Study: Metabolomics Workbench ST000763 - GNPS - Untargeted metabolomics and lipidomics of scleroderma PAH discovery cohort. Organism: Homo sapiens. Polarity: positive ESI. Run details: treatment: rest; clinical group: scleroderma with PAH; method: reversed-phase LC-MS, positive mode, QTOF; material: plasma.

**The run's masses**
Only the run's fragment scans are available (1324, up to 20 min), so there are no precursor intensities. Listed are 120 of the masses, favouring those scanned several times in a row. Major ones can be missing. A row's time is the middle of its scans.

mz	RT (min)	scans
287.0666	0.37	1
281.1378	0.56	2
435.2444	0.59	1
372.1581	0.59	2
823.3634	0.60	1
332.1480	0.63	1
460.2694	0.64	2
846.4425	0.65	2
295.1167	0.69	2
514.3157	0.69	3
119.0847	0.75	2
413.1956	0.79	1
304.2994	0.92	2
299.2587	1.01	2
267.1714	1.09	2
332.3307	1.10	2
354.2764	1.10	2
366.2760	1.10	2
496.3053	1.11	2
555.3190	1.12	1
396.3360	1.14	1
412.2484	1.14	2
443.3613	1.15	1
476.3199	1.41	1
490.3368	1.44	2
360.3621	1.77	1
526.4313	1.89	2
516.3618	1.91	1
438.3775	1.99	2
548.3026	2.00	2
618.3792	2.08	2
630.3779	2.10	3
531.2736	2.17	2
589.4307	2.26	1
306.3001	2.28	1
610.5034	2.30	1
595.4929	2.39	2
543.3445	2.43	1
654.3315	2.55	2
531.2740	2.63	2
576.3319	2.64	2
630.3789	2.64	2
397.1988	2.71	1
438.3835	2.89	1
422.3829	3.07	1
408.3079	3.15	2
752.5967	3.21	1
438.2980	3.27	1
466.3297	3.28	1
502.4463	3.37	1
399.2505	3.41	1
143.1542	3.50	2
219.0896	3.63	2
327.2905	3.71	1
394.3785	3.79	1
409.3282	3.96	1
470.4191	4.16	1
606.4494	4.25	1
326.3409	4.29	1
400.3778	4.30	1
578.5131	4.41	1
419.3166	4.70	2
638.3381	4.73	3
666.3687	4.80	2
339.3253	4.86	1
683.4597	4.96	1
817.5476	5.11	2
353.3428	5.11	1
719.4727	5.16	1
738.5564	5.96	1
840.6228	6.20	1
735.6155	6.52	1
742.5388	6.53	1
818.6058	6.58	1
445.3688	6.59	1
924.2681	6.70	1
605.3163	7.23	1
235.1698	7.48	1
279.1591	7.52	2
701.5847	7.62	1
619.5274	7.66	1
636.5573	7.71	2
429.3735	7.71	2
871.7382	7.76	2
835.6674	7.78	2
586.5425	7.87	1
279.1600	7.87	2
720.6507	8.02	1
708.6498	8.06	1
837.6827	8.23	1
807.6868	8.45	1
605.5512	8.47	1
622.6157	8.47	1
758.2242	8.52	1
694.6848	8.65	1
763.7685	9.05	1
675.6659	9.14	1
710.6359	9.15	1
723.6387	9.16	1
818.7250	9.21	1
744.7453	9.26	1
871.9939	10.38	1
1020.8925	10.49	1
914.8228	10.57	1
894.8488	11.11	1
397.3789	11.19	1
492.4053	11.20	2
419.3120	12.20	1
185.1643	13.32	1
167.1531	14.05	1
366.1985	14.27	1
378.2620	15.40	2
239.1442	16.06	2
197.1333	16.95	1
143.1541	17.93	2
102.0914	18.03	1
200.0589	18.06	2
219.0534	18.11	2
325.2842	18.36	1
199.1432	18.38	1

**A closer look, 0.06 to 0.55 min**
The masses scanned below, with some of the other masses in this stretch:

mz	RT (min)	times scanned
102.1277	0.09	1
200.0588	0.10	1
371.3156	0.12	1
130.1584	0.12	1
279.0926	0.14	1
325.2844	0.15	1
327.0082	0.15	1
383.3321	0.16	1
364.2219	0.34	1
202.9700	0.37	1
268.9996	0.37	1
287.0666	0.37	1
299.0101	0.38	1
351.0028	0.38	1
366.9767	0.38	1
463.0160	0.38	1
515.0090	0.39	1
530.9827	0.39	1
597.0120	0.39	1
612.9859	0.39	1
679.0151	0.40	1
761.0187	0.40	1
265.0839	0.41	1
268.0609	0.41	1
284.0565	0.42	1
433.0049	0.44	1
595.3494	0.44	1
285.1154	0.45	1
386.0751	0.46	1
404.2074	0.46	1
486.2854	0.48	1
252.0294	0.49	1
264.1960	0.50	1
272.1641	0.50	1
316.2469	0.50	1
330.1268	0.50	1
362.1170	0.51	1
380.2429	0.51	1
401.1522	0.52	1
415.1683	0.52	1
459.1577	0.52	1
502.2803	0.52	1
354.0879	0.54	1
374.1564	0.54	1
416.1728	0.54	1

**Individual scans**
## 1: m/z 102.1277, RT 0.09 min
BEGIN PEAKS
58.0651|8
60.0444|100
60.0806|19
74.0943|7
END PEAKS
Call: Neutral losses: C3H6 to 60.0806. By mass alone: 60.0806 C3H10N+, 58.0651 C3H8N+.

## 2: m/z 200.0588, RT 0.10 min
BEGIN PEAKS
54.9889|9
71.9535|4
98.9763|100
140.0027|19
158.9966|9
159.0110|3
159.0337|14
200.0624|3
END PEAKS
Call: Reads as calcium adduct ion (CaC7H14NO3+). Confidence 0.58.

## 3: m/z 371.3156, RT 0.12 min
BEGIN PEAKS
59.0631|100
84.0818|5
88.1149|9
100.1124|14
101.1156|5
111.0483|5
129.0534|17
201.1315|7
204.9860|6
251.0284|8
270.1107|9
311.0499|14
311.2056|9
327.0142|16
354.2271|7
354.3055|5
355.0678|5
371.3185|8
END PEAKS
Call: Best ion formula, uncertain: C22H43O4+. The call may need more than this one scan.

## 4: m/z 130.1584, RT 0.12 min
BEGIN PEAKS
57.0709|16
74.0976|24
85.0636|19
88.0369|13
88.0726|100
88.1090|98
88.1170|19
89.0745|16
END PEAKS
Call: By mass alone: 74.0976 C4H12N+, 57.0709 C4H9+.

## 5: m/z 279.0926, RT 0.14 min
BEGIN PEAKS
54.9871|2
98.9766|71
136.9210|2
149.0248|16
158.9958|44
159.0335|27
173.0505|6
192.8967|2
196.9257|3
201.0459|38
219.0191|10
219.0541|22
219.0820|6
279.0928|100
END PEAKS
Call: Ion formula C18H16OP+; adduct and structure open. Much of the strong signal is not assigned to this ion.

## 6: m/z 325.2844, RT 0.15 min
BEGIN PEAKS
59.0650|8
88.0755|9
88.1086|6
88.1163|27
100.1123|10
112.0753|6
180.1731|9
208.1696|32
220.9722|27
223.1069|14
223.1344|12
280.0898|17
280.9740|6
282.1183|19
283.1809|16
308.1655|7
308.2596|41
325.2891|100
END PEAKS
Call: Neutral losses: NH3 to 308.2596. By mass alone: 100.1123 C6H14N+, 88.0755 C4H10NO+.

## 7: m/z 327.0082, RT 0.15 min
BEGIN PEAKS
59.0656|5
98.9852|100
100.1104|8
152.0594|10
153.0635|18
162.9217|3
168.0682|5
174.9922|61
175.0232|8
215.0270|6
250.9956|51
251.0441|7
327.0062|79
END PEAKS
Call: Likely formula C9H18Cl3O4P ([M+H]+, ion C9H19Cl3O4P+).

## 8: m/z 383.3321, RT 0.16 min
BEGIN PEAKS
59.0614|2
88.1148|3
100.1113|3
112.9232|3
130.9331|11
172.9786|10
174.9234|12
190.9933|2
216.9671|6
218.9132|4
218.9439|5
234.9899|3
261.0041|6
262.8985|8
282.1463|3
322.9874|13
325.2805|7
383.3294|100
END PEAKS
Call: By mass alone: 100.1113 C6H14N+, 59.0614 C2H7N2+.

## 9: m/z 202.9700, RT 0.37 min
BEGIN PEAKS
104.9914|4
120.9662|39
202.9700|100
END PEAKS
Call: Reads as salt cluster ion (C2H6O6PNa2+). Confidence 0.97.

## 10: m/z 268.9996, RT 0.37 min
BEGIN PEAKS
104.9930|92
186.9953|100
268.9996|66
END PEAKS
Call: Reads as salt cluster ion (C6H9O6Na4+). A better scan would help confirm this. Confidence 0.95.

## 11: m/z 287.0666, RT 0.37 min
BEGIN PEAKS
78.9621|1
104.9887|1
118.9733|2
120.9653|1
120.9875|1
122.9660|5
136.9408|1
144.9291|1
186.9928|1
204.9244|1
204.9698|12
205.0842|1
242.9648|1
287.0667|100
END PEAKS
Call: Reads as inorganic or metal-containing ion. Confidence 0.80.

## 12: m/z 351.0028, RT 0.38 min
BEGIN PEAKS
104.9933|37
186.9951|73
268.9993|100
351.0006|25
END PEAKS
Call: Reads as salt cluster ion (C8H12O8Na5+). Confidence 0.88.

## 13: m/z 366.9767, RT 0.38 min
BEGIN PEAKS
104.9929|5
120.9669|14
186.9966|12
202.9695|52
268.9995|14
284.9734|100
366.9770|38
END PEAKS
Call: Reads as inorganic or metal-containing ion. Confidence 0.80.

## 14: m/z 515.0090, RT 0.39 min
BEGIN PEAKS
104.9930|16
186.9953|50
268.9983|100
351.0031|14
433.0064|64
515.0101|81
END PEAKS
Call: Reads as salt cluster ion (C12H18O12Na7+). Confidence 0.92.

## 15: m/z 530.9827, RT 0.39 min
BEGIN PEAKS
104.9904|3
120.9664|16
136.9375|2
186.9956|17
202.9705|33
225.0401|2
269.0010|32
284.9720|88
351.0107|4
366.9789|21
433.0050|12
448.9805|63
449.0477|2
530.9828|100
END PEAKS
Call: Reads as inorganic or metal-containing ion. Confidence 0.80.

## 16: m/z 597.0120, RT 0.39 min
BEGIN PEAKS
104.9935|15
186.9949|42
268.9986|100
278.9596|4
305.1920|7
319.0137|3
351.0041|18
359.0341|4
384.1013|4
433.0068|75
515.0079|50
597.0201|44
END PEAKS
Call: Reads as salt cluster ion (C14H21O14Na8+). Confidence 0.87.

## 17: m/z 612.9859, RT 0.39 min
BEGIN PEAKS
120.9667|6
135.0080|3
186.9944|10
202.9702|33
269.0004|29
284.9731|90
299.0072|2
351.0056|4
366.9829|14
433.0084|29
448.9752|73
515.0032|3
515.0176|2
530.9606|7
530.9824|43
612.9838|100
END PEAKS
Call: Reads as inorganic or metal-containing ion. Confidence 0.80.

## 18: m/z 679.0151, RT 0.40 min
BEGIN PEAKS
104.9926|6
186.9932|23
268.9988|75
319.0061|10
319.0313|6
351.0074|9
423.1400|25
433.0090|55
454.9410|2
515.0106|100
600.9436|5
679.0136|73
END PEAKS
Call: Reads as salt cluster ion (C16H24O16Na9+). Confidence 0.87.

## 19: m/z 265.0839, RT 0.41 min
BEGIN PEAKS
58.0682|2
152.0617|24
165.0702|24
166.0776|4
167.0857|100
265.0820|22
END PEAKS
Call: Formula candidates: C15H14NaO3+ 0.14.

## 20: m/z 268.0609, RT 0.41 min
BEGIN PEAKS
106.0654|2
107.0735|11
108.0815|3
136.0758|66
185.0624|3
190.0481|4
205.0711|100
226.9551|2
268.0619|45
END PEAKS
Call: Level 3: C10H12F3NO2S | [M+H]+ | C(F)(F)(F)COc1ccnc(CS(C)=O)c1C or isomer.
Peak formulas, by exact mass: 136.0758 C8H10NO+ | 185.0624 C9H13O2S+ | 190.0481 C8H7F3NO+ | 205.0711 C9H10F3NO+• | 268.0619 precursor

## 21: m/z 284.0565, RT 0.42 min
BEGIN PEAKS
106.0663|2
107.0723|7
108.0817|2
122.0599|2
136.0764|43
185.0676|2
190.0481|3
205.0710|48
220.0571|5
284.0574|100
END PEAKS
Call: [M+H]+ of C10H12F3NO3S; best candidate, uncertain: Cc1c(OCC(F)(F)F)ccnc1CS(C)(=O)=O. Confidence 0.56. Class: Pyridines and derivatives.
Peak formulas, by exact mass: 107.0723 C7H9N+• | 190.0481 C8H7F3NO+ | 205.0710 C9H10F3NO+• | 284.0574 precursor
Structure candidates for C10H12F3NO3S [M+H]+, most likely first: 0.56 Cc1c(OCC(F)(F)F)ccnc1CS(C)(=O)=O | 0.08 Cc1c(OCC(F)(F)F)ccnc1CS(=O)CO | 0.36 other

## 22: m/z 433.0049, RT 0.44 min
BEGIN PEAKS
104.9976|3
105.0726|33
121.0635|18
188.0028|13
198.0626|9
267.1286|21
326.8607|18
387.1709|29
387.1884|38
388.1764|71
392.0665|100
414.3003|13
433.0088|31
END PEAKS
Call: Reads as salt cluster ion (C10H15O10Na6+). A better scan would help confirm this. Confidence 0.81.

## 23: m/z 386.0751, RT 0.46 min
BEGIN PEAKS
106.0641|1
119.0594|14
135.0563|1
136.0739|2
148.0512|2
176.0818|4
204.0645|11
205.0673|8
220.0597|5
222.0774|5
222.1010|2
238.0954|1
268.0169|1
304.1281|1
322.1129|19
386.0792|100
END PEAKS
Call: Ion formula C16H15F3N3O3S+; adduct and structure open. Confidence 1.00. Class: Benzimidazoles.
Peak formulas, by exact mass: 119.0594 C7H7N2+ | 176.0818 C9H10N3O+ | 222.1010 C11H14N2O3+• | 386.0792 precursor

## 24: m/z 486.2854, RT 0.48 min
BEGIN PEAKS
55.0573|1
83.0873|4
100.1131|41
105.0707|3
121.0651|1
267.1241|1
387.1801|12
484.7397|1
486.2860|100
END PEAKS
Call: Formula candidates: C28H40NO6+ 0.51. If C28H40NO6+: assigned product ions: 387.1801 C22H27O6+, 105.0707 C8H9+, 100.1131 C6H14N+.

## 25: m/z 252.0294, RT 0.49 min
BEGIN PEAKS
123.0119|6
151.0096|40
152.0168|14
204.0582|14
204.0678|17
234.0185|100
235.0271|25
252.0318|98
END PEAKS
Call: Neutral losses: H2O to 234.0185. Formula candidates: C9H11NNaO4S+ 0.16.

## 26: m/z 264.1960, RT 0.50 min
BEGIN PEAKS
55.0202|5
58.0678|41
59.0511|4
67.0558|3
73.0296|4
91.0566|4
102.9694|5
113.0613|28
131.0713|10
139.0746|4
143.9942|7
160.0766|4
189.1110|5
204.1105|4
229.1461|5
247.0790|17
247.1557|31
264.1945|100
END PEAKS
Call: Best ion formula, uncertain: C16H26NO2+.

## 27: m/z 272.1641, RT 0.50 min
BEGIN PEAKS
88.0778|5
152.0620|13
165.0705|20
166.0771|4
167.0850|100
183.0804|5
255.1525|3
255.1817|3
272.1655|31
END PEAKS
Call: Best ion formula, uncertain: C17H22NO2+. Confidence 0.80. Class: Benzene and substituted derivatives.
Peak formulas, by exact mass: 152.0620 C12H8+• | 167.0850 C13H11+ | 183.0804 C13H11O+ | 272.1655 precursor

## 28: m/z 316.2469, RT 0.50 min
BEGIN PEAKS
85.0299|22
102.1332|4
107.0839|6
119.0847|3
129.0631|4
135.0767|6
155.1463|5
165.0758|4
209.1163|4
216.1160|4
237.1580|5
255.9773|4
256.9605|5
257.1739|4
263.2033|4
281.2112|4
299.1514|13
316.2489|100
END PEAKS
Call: Ion formula C17H34NO4+; adduct and structure open. A better scan would help confirm this.

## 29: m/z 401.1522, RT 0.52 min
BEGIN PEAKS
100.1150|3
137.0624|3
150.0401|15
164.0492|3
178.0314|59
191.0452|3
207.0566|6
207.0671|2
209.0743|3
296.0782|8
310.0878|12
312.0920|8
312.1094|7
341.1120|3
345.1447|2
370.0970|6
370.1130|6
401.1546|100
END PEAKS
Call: Likely N-Desmethyl Diltiazem, CNCCN1C(=O)C(OC(C)=O)C(c2ccc(OC)cc2)Sc2ccccc21 (C21H24N2O4S, [M+H]+). Confidence 0.72. Class: Benzothiazepines.
Peak formulas, by exact mass: 137.0624 C5H13O2S+ | 178.0314 C9H8NOS+ | 191.0452 C9H7N2O3+ | 207.0566 C13H7N2O+ | 209.0743 C10H13N2OS+ | 296.0782 C16H12N2O4+• | 312.0920 C17H16N2O2S+• | 312.1094 C17H16N2O4+• | 370.1130 C20H20NO4S+ | 401.1546 precursor
Structure candidates for C21H24N2O4S [M+H]+, most likely first: 0.72 N-Desmethyl Diltiazem, CNCCN1C(=O)C(OC(C)=O)C(c2ccc(OC)cc2)Sc2ccccc21 | 0.28 other

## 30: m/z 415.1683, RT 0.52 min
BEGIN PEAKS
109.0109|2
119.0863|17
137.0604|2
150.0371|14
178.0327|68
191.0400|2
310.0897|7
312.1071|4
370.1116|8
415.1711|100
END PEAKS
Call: [M+H]+ of Diltiazem (C22H26N2O4S); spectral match. COc1ccc(C2Sc3ccccc3N(CCN(C)C)C(=O)C2OC(C)=O)cc1. Class: Benzothiazepines.
Peak formulas, by exact mass: 109.0109 C6H5S+ | 119.0863 C9H11+ | 137.0604 C8H9O2+ | 150.0371 C8H8NS+ | 178.0327 C9H8NOS+ | 310.0897 C18H16NO2S+ | 312.1071 C18H18NO2S+ | 370.1116 C20H20NO4S+ | 415.1711 precursor

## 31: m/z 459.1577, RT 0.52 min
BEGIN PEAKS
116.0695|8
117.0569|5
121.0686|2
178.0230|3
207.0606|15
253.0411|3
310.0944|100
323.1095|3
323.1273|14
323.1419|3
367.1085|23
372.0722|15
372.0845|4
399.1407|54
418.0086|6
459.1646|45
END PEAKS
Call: Likely formula C23H26N2O6S ([M+H]+, ion C23H27N2O6S+). Confidence 0.83.
Peak formulas, by exact mass: 207.0606 C6H11N2O6+ | 310.0944 C17H14N2O4+• | 367.1085 C17H21NO6S+• | 399.1407 C21H23N2O4S+ | 459.1646 precursor
Structure candidates for C23H26N2O6S [M+H]+, most likely first: 0.22 COC(=O)N(C)CCN1C(=O)C(OC(C)=O)C(c2ccc(OC)cc2)Sc2ccccc21 (in silico) | 0.78 other

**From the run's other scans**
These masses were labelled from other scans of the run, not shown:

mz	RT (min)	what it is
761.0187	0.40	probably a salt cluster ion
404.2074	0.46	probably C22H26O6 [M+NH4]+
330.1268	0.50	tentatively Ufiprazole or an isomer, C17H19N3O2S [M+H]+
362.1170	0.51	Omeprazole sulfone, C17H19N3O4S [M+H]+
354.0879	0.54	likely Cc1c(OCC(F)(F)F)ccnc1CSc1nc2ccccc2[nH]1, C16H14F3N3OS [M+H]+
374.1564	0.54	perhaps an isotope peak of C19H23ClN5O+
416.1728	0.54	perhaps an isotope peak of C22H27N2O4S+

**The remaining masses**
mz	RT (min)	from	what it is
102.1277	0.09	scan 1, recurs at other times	unknown (perhaps background, or a peak's tail)
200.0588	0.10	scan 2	probably a calcium adduct ion
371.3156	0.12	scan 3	tentatively C22H43O4+
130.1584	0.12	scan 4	unknown
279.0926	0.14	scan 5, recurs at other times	probably C18H16OP+ (the spectrum may be mixed) (perhaps background, or a peak's tail)
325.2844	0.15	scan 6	unknown
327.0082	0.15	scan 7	probably C9H18Cl3O4P [M+H]+
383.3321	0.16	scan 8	unknown
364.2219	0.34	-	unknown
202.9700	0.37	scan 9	probably a salt cluster ion
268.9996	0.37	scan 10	probably a salt cluster ion
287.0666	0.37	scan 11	probably an inorganic or metal-containing ion
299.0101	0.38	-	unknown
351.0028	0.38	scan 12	probably a salt cluster ion
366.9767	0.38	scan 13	probably an inorganic or metal-containing ion
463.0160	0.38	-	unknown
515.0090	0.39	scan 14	probably a salt cluster ion
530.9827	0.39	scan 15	probably an inorganic or metal-containing ion
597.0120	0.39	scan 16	probably a salt cluster ion
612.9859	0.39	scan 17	probably an inorganic or metal-containing ion
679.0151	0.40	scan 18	probably a salt cluster ion
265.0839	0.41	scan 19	unknown
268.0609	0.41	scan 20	tentatively Cc1c(OCC(F)(F)F)ccnc1CS(C)=O or an isomer, C10H12F3NO2S [M+H]+
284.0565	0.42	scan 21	tentatively Cc1c(OCC(F)(F)F)ccnc1CS(C)(=O)=O, C10H12F3NO3S [M+H]+
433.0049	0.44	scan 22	probably a salt cluster ion
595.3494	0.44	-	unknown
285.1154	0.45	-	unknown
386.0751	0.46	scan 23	C16H15F3N3O3S+
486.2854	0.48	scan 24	unknown
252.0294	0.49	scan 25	unknown
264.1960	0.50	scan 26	tentatively C16H26NO2+
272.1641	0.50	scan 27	tentatively C17H22NO2+
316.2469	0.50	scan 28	probably C17H34NO4+
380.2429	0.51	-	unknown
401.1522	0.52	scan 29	likely N-Desmethyl Diltiazem, C21H24N2O4S [M+H]+
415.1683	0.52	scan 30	putatively Diltiazem, C22H26N2O4S [M+H]+
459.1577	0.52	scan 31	probably C23H26N2O6S [M+H]+
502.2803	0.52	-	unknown